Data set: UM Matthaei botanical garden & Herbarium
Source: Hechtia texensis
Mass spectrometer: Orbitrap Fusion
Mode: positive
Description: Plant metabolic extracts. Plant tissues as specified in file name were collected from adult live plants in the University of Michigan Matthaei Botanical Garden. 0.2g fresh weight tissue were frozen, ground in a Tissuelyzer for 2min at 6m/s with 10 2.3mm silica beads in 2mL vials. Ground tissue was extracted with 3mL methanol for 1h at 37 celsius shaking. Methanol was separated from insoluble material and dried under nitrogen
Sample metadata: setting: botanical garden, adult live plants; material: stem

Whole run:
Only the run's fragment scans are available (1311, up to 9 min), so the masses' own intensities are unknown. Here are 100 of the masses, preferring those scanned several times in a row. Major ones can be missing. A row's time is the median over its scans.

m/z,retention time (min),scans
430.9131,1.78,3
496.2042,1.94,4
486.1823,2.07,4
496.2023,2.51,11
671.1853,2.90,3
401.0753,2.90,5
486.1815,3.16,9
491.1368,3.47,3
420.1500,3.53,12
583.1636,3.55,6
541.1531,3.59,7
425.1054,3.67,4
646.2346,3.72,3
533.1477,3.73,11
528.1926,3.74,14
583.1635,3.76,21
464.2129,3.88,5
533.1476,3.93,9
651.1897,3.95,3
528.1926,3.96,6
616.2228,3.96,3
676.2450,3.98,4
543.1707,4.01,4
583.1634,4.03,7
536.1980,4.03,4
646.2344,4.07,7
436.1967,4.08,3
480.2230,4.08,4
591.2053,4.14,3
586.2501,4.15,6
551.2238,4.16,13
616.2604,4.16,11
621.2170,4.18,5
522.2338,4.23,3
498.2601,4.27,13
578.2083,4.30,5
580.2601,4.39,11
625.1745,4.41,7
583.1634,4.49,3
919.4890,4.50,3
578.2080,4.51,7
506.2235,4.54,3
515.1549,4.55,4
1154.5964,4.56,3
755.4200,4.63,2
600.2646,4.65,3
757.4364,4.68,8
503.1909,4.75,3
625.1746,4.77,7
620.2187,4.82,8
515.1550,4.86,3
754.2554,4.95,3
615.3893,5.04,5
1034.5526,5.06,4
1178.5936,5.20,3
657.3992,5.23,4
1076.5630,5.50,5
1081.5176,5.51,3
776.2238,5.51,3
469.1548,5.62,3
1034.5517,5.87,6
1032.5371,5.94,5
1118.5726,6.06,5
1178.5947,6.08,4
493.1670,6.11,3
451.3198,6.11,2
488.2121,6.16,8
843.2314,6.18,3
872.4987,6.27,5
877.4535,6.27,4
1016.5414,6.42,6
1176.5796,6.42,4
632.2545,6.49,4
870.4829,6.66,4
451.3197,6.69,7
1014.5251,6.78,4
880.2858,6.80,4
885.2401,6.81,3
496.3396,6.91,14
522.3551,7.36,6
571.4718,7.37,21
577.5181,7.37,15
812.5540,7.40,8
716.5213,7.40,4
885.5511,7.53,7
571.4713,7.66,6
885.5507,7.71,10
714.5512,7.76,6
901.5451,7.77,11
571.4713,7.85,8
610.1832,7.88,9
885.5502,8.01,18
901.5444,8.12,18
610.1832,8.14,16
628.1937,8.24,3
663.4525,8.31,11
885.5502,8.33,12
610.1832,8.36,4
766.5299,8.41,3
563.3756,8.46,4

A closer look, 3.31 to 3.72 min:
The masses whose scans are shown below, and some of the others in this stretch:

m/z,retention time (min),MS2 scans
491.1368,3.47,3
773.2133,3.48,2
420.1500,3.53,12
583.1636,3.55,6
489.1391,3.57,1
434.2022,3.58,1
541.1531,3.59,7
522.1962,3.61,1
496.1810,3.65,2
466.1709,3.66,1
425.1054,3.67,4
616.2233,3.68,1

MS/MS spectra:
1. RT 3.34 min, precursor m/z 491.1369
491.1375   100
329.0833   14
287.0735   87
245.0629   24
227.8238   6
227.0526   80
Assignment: Likely formula C18H28O14 ([M+Na]+, ion C18H28NaO14+). (p = 0.99).
Peak assignments: 491.1375: C18H28NaO14+ precursor | 329.0833: C12H18NaO9+ (loss of C6H10O5) | 287.0735: C10H16NaO8+ | 245.0629: C8H14NaO7+ | 227.0526: C8H12NaO6+
Possible structures for C18H28O14 [M+Na]+ (probability): CC(=O)OCC1OC(OC2(CO)OC(COC(C)=O)C(OC(C)=O)C2O)C(O)C(O)C1O (0.06) | CC(=O)OCC1OC(OC2(COC(C)=O)OC(CO)C(O)C2O)C(O)C(OC(C)=O)C1O (0.04) | CC(=O)OCC1OC(CO)(OC2OC(CO)C(O)C(OC(C)=O)C2O)C(O)C1OC(C)=O (0.03) | other (0.87)

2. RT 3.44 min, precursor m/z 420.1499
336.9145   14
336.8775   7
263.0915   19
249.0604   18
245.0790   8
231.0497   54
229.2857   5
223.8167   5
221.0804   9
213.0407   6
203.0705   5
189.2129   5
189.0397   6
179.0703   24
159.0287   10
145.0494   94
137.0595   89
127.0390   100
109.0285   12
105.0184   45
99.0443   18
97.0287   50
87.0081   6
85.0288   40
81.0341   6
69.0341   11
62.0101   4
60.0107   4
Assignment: Likely formula C17H22O11 ([M+NH4]+, ion C17H26NO11+). (p = 0.98).
Peak assignments: 263.0915: C14H15O5+ | 249.0604: C9H13O8+ (loss of C8H13NO3) | 231.0497: C9H11O7+ (loss of C8H15NO4) | 221.0804: C12H13O4+ (loss of C5H13NO7) | 203.0705: C12H11O3+ | 189.0397: C7H9O6+ | 179.0703: C10H11O3+ | 159.0287: C6H7O5+ | 145.0494: C6H9O4+ | 137.0595: C8H9O2+ | 127.0390: C6H7O3+ | 109.0285: C6H5O2+ | 105.0184: C3H5O4+ | 99.0443: C5H7O2+ | 97.0287: C5H5O2+ | 87.0081: C3H3O3+ | 85.0288: C4H5O2+ | 81.0341: C5H5O+ | 69.0341: C4H5O+
Possible structures for C17H22O11 [M+NH4]+ (probability): O=C(O)CC(=O)OCC1OC(OCCc2ccc(O)c(O)c2)C(O)C(O)C1O (in silico) (0.13) | other (0.87)

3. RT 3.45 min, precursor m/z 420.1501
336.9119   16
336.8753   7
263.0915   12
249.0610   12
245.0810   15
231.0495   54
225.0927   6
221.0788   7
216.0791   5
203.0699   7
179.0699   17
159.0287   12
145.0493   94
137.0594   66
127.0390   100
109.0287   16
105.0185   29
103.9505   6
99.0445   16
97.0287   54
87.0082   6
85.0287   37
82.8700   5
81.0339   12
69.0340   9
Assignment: Likely formula C17H22O11 ([M+NH4]+, ion C17H26NO11+). (p = 0.98).
Peak assignments: 263.0915: C14H15O5+ | 249.0610: C9H13O8+ (loss of C8H13NO3) | 245.0810: C14H13O4+ | 231.0495: C9H11O7+ (loss of C8H15NO4) | 203.0699: C12H11O3+ | 179.0699: C10H11O3+ | 159.0287: C6H7O5+ | 145.0493: C6H9O4+ | 137.0594: C8H9O2+ | 127.0390: C6H7O3+ | 109.0287: C6H5O2+ | 105.0185: C3H5O4+ | 99.0445: C5H7O2+ | 97.0287: C5H5O2+ | 87.0082: C3H3O3+ | 85.0287: C4H5O2+ | 81.0339: C5H5O+ | 69.0340: C4H5O+
Possible structures for C17H22O11 [M+NH4]+ (probability): O=C(O)CC(=O)OCC1OC(OCCc2ccc(O)c(O)c2)C(O)C(O)C1O (in silico) (0.13) | other (0.87)

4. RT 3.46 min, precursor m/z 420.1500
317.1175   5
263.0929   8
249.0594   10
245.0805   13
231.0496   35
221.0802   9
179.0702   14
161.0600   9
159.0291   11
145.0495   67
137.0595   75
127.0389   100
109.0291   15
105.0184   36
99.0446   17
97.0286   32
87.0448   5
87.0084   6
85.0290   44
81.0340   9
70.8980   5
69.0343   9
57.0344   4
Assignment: Likely formula C17H22O11 ([M+NH4]+, ion C17H26NO11+). (p = 0.99).
Peak assignments: 249.0594: C9H13O8+ (loss of C8H13NO3) | 245.0805: C14H13O4+ | 231.0496: C9H11O7+ (loss of C8H15NO4) | 221.0802: C12H13O4+ (loss of C5H13NO7) | 179.0702: C10H11O3+ | 161.0600: C10H9O2+ | 159.0291: C6H7O5+ | 145.0495: C6H9O4+ | 137.0595: C8H9O2+ | 127.0389: C6H7O3+ | 109.0291: C6H5O2+ | 105.0184: C3H5O4+ | 99.0446: C5H7O2+ | 97.0286: C5H5O2+ | 87.0448: C4H7O2+ | 87.0084: C3H3O3+ | 85.0290: C4H5O2+ | 81.0340: C5H5O+ | 69.0343: C4H5O+ | 57.0344: C3H5O+
Possible structures for C17H22O11 [M+NH4]+ (probability): O=C(O)CC(=O)OCC1OC(OCCc2ccc(O)c(O)c2)C(O)C(O)C1O (in silico) (0.13) | other (0.87)

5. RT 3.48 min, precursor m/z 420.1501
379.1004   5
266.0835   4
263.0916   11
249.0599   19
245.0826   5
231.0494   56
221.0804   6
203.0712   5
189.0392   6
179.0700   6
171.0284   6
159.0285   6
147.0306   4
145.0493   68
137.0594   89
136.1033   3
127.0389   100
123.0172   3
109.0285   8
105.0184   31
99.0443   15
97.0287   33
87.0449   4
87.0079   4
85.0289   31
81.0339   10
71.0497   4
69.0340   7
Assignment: Likely formula C17H22O11 ([M+NH4]+, ion C17H26NO11+). (p = 0.98).
Peak assignments: 263.0916: C14H15O5+ | 249.0599: C9H13O8+ (loss of C8H13NO3) | 231.0494: C9H11O7+ (loss of C8H15NO4) | 221.0804: C12H13O4+ (loss of C5H13NO7) | 203.0712: C12H11O3+ | 189.0392: C7H9O6+ | 179.0700: C10H11O3+ | 171.0284: C7H7O5+ | 159.0285: C6H7O5+ | 145.0493: C6H9O4+ | 137.0594: C8H9O2+ | 127.0389: C6H7O3+ | 109.0285: C6H5O2+ | 105.0184: C3H5O4+ | 99.0443: C5H7O2+ | 97.0287: C5H5O2+ | 87.0079: C3H3O3+ | 85.0289: C4H5O2+ | 81.0339: C5H5O+ | 69.0340: C4H5O+
Possible structures for C17H22O11 [M+NH4]+ (probability): O=C(O)CC(=O)OCC1OC(OCCc2ccc(O)c(O)c2)C(O)C(O)C1O (in silico) (0.13) | other (0.87)

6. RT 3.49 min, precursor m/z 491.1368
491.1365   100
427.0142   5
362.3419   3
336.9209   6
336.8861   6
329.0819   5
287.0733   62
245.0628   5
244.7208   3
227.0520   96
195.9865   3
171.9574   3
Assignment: Likely formula C18H28O14 ([M+Na]+, ion C18H28NaO14+). (p = 0.96).
Peak assignments: 491.1365: C18H28NaO14+ precursor | 287.0733: C10H16NaO8+ | 245.0628: C8H14NaO7+ | 227.0520: C8H12NaO6+
Possible structures for C18H28O14 [M+Na]+ (probability): CC(=O)OCC1OC(OC2(CO)OC(COC(C)=O)C(OC(C)=O)C2O)C(O)C(O)C1O (0.06) | CC(=O)OCC1OC(OC2(COC(C)=O)OC(CO)C(O)C2O)C(O)C(OC(C)=O)C1O (0.04) | CC(=O)OCC1OC(CO)(OC2OC(CO)C(O)C(OC(C)=O)C2O)C(O)C1OC(C)=O (0.03) | other (0.87)

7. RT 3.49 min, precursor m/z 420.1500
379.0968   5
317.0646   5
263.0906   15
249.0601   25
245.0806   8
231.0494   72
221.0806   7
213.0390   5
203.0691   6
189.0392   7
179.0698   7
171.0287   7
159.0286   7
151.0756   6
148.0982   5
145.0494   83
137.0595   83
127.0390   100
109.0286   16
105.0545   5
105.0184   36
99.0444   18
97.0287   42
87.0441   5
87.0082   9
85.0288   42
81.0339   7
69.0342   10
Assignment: Likely formula C17H22O11 ([M+NH4]+, ion C17H26NO11+). (p = 0.98).
Peak assignments: 317.0646: C16H13O7+ | 263.0906: C14H15O5+ | 249.0601: C9H13O8+ (loss of C8H13NO3) | 245.0806: C14H13O4+ | 231.0494: C9H11O7+ (loss of C8H15NO4) | 221.0806: C12H13O4+ (loss of C5H13NO7) | 213.0390: C9H9O6+ | 189.0392: C7H9O6+ | 179.0698: C10H11O3+ | 171.0287: C7H7O5+ | 159.0286: C6H7O5+ | 151.0756: C9H11O2+ | 145.0494: C6H9O4+ | 137.0595: C8H9O2+ | 127.0390: C6H7O3+ | 109.0286: C6H5O2+ | 105.0545: C4H9O3+ | 105.0184: C3H5O4+ | 99.0444: C5H7O2+ | 97.0287: C5H5O2+ | 87.0441: C4H7O2+ | 87.0082: C3H3O3+ | 85.0288: C4H5O2+ | 81.0339: C5H5O+ | 69.0342: C4H5O+
Possible structures for C17H22O11 [M+NH4]+ (probability): O=C(O)CC(=O)OCC1OC(OCCc2ccc(O)c(O)c2)C(O)C(O)C1O (in silico) (0.13) | other (0.87)

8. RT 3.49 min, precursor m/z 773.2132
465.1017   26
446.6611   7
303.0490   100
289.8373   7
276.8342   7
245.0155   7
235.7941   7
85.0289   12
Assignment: Likely formula C33H40O21 ([M+H]+, ion C33H41O21+). (p = 0.98). Class: Flavonoids.
Peak assignments: 465.1017: C21H21O12+ | 303.0490: C15H11O7+ | 85.0289: C4H5O2+
Possible structures for C33H40O21 [M+H]+ (probability): CC1OC(OC2C(Oc3c(-c4ccc(O)c(O)c4)oc4cc(OC5OC(CO)C(O)C(O)C5O)cc(O)c4c3=O)OC(CO)C(O)C2O)C(O)C(O)C1O (0.08) | CC1OC(OCC2OC(Oc3c(-c4ccc(O)cc4)oc4cc(O)c(OC5OC(CO)C(O)C(O)C5O)c(O)c4c3=O)C(O)C(O)C2O)C(O)C(O)C1O (0.04) | CC1OC(OCC2OC(Oc3cc(O)c4c(=O)c(OC5OC(CO)C(O)C(O)C5O)c(-c5ccc(O)c(O)c5)oc4c3)C(O)C(O)C2O)C(O)C(O)C1O (0.03) | other (0.85)

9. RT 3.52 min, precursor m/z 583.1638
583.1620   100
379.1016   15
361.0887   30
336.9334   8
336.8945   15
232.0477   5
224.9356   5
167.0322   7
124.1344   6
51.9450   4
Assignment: Best ion formula, uncertain: C24H32NaO15+. This scan alone may not settle the call. (p = 0.83).
Peak assignments: 583.1620: C24H32NaO15+ precursor | 361.0887: C16H18NaO8+ | 167.0322: C6H8NaO4+
Possible structures for C24H32O15 [M+Na]+ (probability): COc1cc(C=CC(=O)OC2C(O)C(CO)OC2(CO)OC2OC(COC(C)=O)C(O)C(O)C2O)ccc1O (0.14) | COc1cc(C=CC(=O)OC2C(O)C(CO)OC2(COC(C)=O)OC2OC(CO)C(O)C(O)C2O)ccc1O (0.06) | COc1cc(C=CC(=O)OCC2OC(CO)(OC3OC(COC(C)=O)C(O)C(O)C3O)C(O)C2O)ccc1O (0.04) | other (0.76)

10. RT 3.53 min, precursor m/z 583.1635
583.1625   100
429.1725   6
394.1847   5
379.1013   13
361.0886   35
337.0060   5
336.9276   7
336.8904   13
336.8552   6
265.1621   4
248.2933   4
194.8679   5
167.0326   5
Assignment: Best ion formula, uncertain: C24H32NaO15+. This scan alone may not settle the call. (p = 0.83).
Peak assignments: 583.1625: C24H32NaO15+ precursor | 361.0886: C16H18NaO8+
Possible structures for C24H32O15 [M+Na]+ (probability): COc1cc(C=CC(=O)OC2C(O)C(CO)OC2(CO)OC2OC(COC(C)=O)C(O)C(O)C2O)ccc1O (0.14) | COc1cc(C=CC(=O)OC2C(O)C(CO)OC2(COC(C)=O)OC2OC(CO)C(O)C(O)C2O)ccc1O (0.06) | COc1cc(C=CC(=O)OCC2OC(CO)(OC3OC(COC(C)=O)C(O)C(O)C3O)C(O)C2O)ccc1O (0.04) | other (0.76)

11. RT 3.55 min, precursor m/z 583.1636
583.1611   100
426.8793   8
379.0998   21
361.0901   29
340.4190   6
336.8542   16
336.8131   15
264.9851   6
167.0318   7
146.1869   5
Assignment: Best ion formula, uncertain: C24H32NaO15+. (p = 0.85).
Peak assignments: 583.1611: C24H32NaO15+ precursor | 379.0998: C16H20NaO9+ | 361.0901: C16H18NaO8+ | 167.0318: C6H8NaO4+
Possible structures for C24H32O15 [M+Na]+ (probability): COc1cc(C=CC(=O)OC2C(O)C(CO)OC2(CO)OC2OC(COC(C)=O)C(O)C(O)C2O)ccc1O (0.20) | COc1cc(C=CC(=O)OC2C(O)C(CO)OC2(COC(C)=O)OC2OC(CO)C(O)C(O)C2O)ccc1O (0.09) | COc1cc(C=CC(=O)OCC2OC(CO)(OC3OC(COC(C)=O)C(O)C(O)C3O)C(O)C2O)ccc1O (0.06) | other (0.65)

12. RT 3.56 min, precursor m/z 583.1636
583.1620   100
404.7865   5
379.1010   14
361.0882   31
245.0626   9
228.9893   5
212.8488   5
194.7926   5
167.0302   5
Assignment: [M+Na]+ of C24H32O15; a weak lead is COc1cc(C=CC(=O)OC2C(O)C(CO)OC2(CO)OC2OC(COC(C)=O)C(O)C(O)C2O)ccc1O or something close to it. (p = 0.52). Class: Cinnamic acids and derivatives.
Peak assignments: 583.1620: C24H32NaO15+ precursor | 361.0882: C16H18NaO8+ | 245.0626: C8H14NaO7+
Possible structures for C24H32O15 [M+Na]+ (probability): COc1cc(C=CC(=O)OC2C(O)C(CO)OC2(CO)OC2OC(COC(C)=O)C(O)C(O)C2O)ccc1O (0.18) | COc1cc(C=CC(=O)OCC2OC(CO)(OC3OC(COC(C)=O)C(O)C(O)C3O)C(O)C2O)ccc1O (0.09) | COc1cc(C=CC(=O)OC2C(O)C(CO)OC2(CO)OC2OC(CO)C(O)C(O)C2OC(C)=O)ccc1O (in silico) (0.06) | other (0.67)

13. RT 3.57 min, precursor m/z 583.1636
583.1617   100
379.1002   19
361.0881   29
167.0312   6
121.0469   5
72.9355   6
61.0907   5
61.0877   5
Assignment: [M+Na]+ of C24H32O15; a weak lead is COc1cc(C=CC(=O)OC2C(O)C(CO)OC2(CO)OC2OC(COC(C)=O)C(O)C(O)C2O)ccc1O or something close to it. (p = 0.51). Class: Cinnamic acids and derivatives.
Peak assignments: 583.1617: C24H32NaO15+ precursor | 379.1002: C16H20NaO9+ | 361.0881: C16H18NaO8+ | 167.0312: C6H8NaO4+
Possible structures for C24H32O15 [M+Na]+ (probability): COc1cc(C=CC(=O)OC2C(O)C(CO)OC2(CO)OC2OC(COC(C)=O)C(O)C(O)C2O)ccc1O (0.18) | COc1cc(C=CC(=O)OCC2OC(CO)(OC3OC(COC(C)=O)C(O)C(O)C3O)C(O)C2O)ccc1O (0.09) | COc1cc(C=CC(=O)OC2C(O)C(CO)OC2(CO)OC2OC(CO)C(O)C(O)C2OC(C)=O)ccc1O (in silico) (0.06) | other (0.67)

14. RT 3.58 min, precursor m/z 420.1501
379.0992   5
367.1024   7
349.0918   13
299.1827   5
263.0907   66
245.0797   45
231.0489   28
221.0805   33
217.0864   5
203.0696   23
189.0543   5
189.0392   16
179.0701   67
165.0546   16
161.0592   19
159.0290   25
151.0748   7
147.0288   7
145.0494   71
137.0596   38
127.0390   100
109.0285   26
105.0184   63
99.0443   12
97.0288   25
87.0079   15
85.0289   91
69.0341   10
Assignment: Likely formula C17H22O11 ([M+NH4]+, ion C17H26NO11+). (p = 1.00).
Peak assignments: 367.1024: C17H19O9+ (loss of 2 H2O + NH3) | 349.0918: C17H17O8+ | 263.0907: C14H15O5+ | 221.0805: C12H13O4+ (loss of C5H13NO7) | 217.0864: C13H13O3+ | 203.0696: C12H11O3+ | 189.0543: C11H9O3+ | 189.0392: C7H9O6+ | 179.0701: C10H11O3+ | 165.0546: C9H9O3+ | 161.0592: C10H9O2+ | 159.0290: C6H7O5+ | 151.0748: C9H11O2+ | 147.0288: C5H7O5+ | 145.0494: C6H9O4+ | 137.0596: C8H9O2+ | 127.0390: C6H7O3+ | 109.0285: C6H5O2+ | 105.0184: C3H5O4+ | 99.0443: C5H7O2+ | 97.0288: C5H5O2+ | 87.0079: C3H3O3+ | 85.0289: C4H5O2+ | 69.0341: C4H5O+
Possible structures for C17H22O11 [M+NH4]+ (probability): O=C(O)CC(=O)OCC1OC(OCCc2ccc(O)c(O)c2)C(O)C(O)C1O (in silico) (0.13) | other (0.87)

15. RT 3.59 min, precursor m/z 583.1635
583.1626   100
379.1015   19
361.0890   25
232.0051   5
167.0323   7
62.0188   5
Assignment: Composition C24H32NaO15+; not identified further. (p = 0.98). Class: Cinnamic acids and derivatives.
Peak assignments: 583.1626: C24H32NaO15+ precursor | 361.0890: C16H18NaO8+ | 167.0323: C6H8NaO4+
Possible structures for C24H32O15 [M+Na]+ (probability): COc1cc(C=CC(=O)OC2C(O)C(CO)OC2(CO)OC2OC(COC(C)=O)C(O)C(O)C2O)ccc1O (0.08) | COc1cc(C=CC(=O)OCC2OC(CO)(OC3OC(COC(C)=O)C(O)C(O)C3O)C(O)C2O)ccc1O (0.05) | COc1cc(C=CC(=O)OC2C(O)C(CO)OC2(COC(C)=O)OC2OC(CO)C(O)C(O)C2O)ccc1O (0.04) | other (0.83)

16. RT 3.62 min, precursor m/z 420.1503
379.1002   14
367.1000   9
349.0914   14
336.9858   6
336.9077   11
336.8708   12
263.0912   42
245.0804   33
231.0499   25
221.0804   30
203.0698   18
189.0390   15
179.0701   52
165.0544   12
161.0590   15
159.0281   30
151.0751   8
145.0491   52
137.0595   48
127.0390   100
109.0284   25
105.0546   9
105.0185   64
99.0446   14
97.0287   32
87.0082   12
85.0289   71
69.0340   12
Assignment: Likely formula C17H22O11 ([M+NH4]+, ion C17H26NO11+). (p = 0.99).
Peak assignments: 349.0914: C17H17O8+ | 263.0912: C14H15O5+ | 245.0804: C14H13O4+ | 231.0499: C9H11O7+ (loss of C8H15NO4) | 221.0804: C12H13O4+ (loss of C5H13NO7) | 203.0698: C12H11O3+ | 189.0390: C7H9O6+ | 179.0701: C10H11O3+ | 165.0544: C9H9O3+ | 161.0590: C10H9O2+ | 159.0281: C6H7O5+ | 151.0751: C9H11O2+ | 145.0491: C6H9O4+ | 137.0595: C8H9O2+ | 127.0390: C6H7O3+ | 109.0284: C6H5O2+ | 105.0546: C4H9O3+ | 105.0185: C3H5O4+ | 99.0446: C5H7O2+ | 97.0287: C5H5O2+ | 87.0082: C3H3O3+ | 85.0289: C4H5O2+ | 69.0340: C4H5O+
Possible structures for C17H22O11 [M+NH4]+ (probability): O=C(O)CC(=O)OCC1OC(OCCc2ccc(O)c(O)c2)C(O)C(O)C1O (in silico) (0.13) | other (0.87)

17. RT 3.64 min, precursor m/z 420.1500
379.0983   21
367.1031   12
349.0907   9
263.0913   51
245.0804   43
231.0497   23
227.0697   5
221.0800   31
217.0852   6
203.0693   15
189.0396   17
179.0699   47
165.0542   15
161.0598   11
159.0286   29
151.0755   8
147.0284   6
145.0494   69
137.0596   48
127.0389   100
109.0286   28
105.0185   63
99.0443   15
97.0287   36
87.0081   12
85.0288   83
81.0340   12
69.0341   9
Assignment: Likely formula C17H22O11 ([M+NH4]+, ion C17H26NO11+). (p = 0.99).
Peak assignments: 367.1031: C17H19O9+ (loss of 2 H2O + NH3) | 349.0907: C17H17O8+ | 263.0913: C14H15O5+ | 245.0804: C14H13O4+ | 231.0497: C9H11O7+ (loss of C8H15NO4) | 227.0697: C14H11O3+ | 221.0800: C12H13O4+ (loss of C5H13NO7) | 217.0852: C13H13O3+ | 203.0693: C12H11O3+ | 189.0396: C7H9O6+ | 179.0699: C10H11O3+ | 165.0542: C9H9O3+ | 161.0598: C10H9O2+ | 159.0286: C6H7O5+ | 151.0755: C9H11O2+ | 147.0284: C5H7O5+ | 145.0494: C6H9O4+ | 137.0596: C8H9O2+ | 127.0389: C6H7O3+ | 109.0286: C6H5O2+ | 105.0185: C3H5O4+ | 99.0443: C5H7O2+ | 97.0287: C5H5O2+ | 87.0081: C3H3O3+ | 85.0288: C4H5O2+ | 81.0340: C5H5O+ | 69.0341: C4H5O+
Possible structures for C17H22O11 [M+NH4]+ (probability): O=C(O)CC(=O)OCC1OC(OCCc2ccc(O)c(O)c2)C(O)C(O)C1O (in silico) (0.13) | other (0.87)

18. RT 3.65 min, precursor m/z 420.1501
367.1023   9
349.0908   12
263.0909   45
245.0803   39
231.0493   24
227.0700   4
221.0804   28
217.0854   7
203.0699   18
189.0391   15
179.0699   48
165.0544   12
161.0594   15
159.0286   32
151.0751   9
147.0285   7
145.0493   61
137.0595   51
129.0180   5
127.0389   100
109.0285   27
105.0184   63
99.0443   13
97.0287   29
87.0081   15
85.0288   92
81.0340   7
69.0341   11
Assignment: Likely formula C17H22O11 ([M+NH4]+, ion C17H26NO11+). (p = 1.00).
Peak assignments: 367.1023: C17H19O9+ (loss of 2 H2O + NH3) | 349.0908: C17H17O8+ | 263.0909: C14H15O5+ | 245.0803: C14H13O4+ | 231.0493: C9H11O7+ (loss of C8H15NO4) | 227.0700: C14H11O3+ | 221.0804: C12H13O4+ (loss of C5H13NO7) | 217.0854: C13H13O3+ | 203.0699: C12H11O3+ | 189.0391: C7H9O6+ | 179.0699: C10H11O3+ | 165.0544: C9H9O3+ | 161.0594: C10H9O2+ | 159.0286: C6H7O5+ | 151.0751: C9H11O2+ | 147.0285: C5H7O5+ | 145.0493: C6H9O4+ | 137.0595: C8H9O2+ | 129.0180: C5H5O4+ | 127.0389: C6H7O3+ | 109.0285: C6H5O2+ | 105.0184: C3H5O4+ | 99.0443: C5H7O2+ | 97.0287: C5H5O2+ | 87.0081: C3H3O3+ | 85.0288: C4H5O2+ | 81.0340: C5H5O+ | 69.0341: C4H5O+
Possible structures for C17H22O11 [M+NH4]+ (probability): O=C(O)CC(=O)OCC1OC(OCCc2ccc(O)c(O)c2)C(O)C(O)C1O (in silico) (0.13) | other (0.87)

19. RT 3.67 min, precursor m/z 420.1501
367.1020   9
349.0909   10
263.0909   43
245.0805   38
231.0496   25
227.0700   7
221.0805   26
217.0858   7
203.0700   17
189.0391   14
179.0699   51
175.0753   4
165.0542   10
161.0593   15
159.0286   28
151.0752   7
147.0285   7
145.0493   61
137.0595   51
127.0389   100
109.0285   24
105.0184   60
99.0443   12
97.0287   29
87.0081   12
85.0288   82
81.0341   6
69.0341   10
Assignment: Likely formula C17H22O11 ([M+NH4]+, ion C17H26NO11+). (p = 1.00).
Peak assignments: 367.1020: C17H19O9+ (loss of 2 H2O + NH3) | 349.0909: C17H17O8+ | 263.0909: C14H15O5+ | 245.0805: C14H13O4+ | 231.0496: C9H11O7+ (loss of C8H15NO4) | 227.0700: C14H11O3+ | 221.0805: C12H13O4+ (loss of C5H13NO7) | 217.0858: C13H13O3+ | 203.0700: C12H11O3+ | 189.0391: C7H9O6+ | 179.0699: C10H11O3+ | 175.0753: C11H11O2+ | 165.0542: C9H9O3+ | 161.0593: C10H9O2+ | 159.0286: C6H7O5+ | 151.0752: C9H11O2+ | 147.0285: C5H7O5+ | 145.0493: C6H9O4+ | 137.0595: C8H9O2+ | 127.0389: C6H7O3+ | 109.0285: C6H5O2+ | 105.0184: C3H5O4+ | 99.0443: C5H7O2+ | 97.0287: C5H5O2+ | 87.0081: C3H3O3+ | 85.0288: C4H5O2+ | 81.0341: C5H5O+ | 69.0341: C4H5O+
Possible structures for C17H22O11 [M+NH4]+ (probability): O=C(O)CC(=O)OCC1OC(OCCc2ccc(O)c(O)c2)C(O)C(O)C1O (in silico) (0.13) | other (0.87)

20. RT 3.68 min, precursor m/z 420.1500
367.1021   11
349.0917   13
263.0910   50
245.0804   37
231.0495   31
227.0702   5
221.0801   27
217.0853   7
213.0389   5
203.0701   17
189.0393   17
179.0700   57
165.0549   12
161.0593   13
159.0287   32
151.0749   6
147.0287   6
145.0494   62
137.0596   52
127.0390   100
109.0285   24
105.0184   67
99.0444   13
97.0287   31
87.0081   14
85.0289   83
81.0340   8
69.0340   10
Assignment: Likely formula C17H22O11 ([M+NH4]+, ion C17H26NO11+). (p = 1.00).
Peak assignments: 367.1021: C17H19O9+ (loss of 2 H2O + NH3) | 349.0917: C17H17O8+ | 263.0910: C14H15O5+ | 245.0804: C14H13O4+ | 231.0495: C9H11O7+ (loss of C8H15NO4) | 227.0702: C14H11O3+ | 221.0801: C12H13O4+ (loss of C5H13NO7) | 217.0853: C13H13O3+ | 213.0389: C9H9O6+ | 203.0701: C12H11O3+ | 189.0393: C7H9O6+ | 179.0700: C10H11O3+ | 165.0549: C9H9O3+ | 161.0593: C10H9O2+ | 159.0287: C6H7O5+ | 151.0749: C9H11O2+ | 147.0287: C5H7O5+ | 145.0494: C6H9O4+ | 137.0596: C8H9O2+ | 127.0390: C6H7O3+ | 109.0285: C6H5O2+ | 105.0184: C3H5O4+ | 99.0444: C5H7O2+ | 97.0287: C5H5O2+ | 87.0081: C3H3O3+ | 85.0289: C4H5O2+ | 81.0340: C5H5O+ | 69.0340: C4H5O+
Possible structures for C17H22O11 [M+NH4]+ (probability): O=C(O)CC(=O)OCC1OC(OCCc2ccc(O)c(O)c2)C(O)C(O)C1O (in silico) (0.13) | other (0.87)

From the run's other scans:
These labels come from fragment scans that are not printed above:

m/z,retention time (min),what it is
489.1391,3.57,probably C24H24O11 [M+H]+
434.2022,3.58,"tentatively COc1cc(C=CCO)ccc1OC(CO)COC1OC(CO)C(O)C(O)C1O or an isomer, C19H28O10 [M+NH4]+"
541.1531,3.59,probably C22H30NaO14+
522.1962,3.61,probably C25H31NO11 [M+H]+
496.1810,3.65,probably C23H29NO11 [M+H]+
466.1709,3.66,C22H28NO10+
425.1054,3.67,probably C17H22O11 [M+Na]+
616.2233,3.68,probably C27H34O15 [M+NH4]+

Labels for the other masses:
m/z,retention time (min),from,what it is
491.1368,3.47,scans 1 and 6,probably C18H28O14 [M+Na]+
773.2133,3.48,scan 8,probably C33H40O21 [M+H]+
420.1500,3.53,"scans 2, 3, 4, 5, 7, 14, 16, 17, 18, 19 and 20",probably C17H22O11 [M+NH4]+
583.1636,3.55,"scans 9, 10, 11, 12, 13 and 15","tentatively COc1cc(C=CC(=O)OC2C(O)C(CO)OC2(CO)OC2OC(COC(C)=O)C(O)C(O)C2O)ccc1O or an isomer, C24H32O15 [M+Na]+"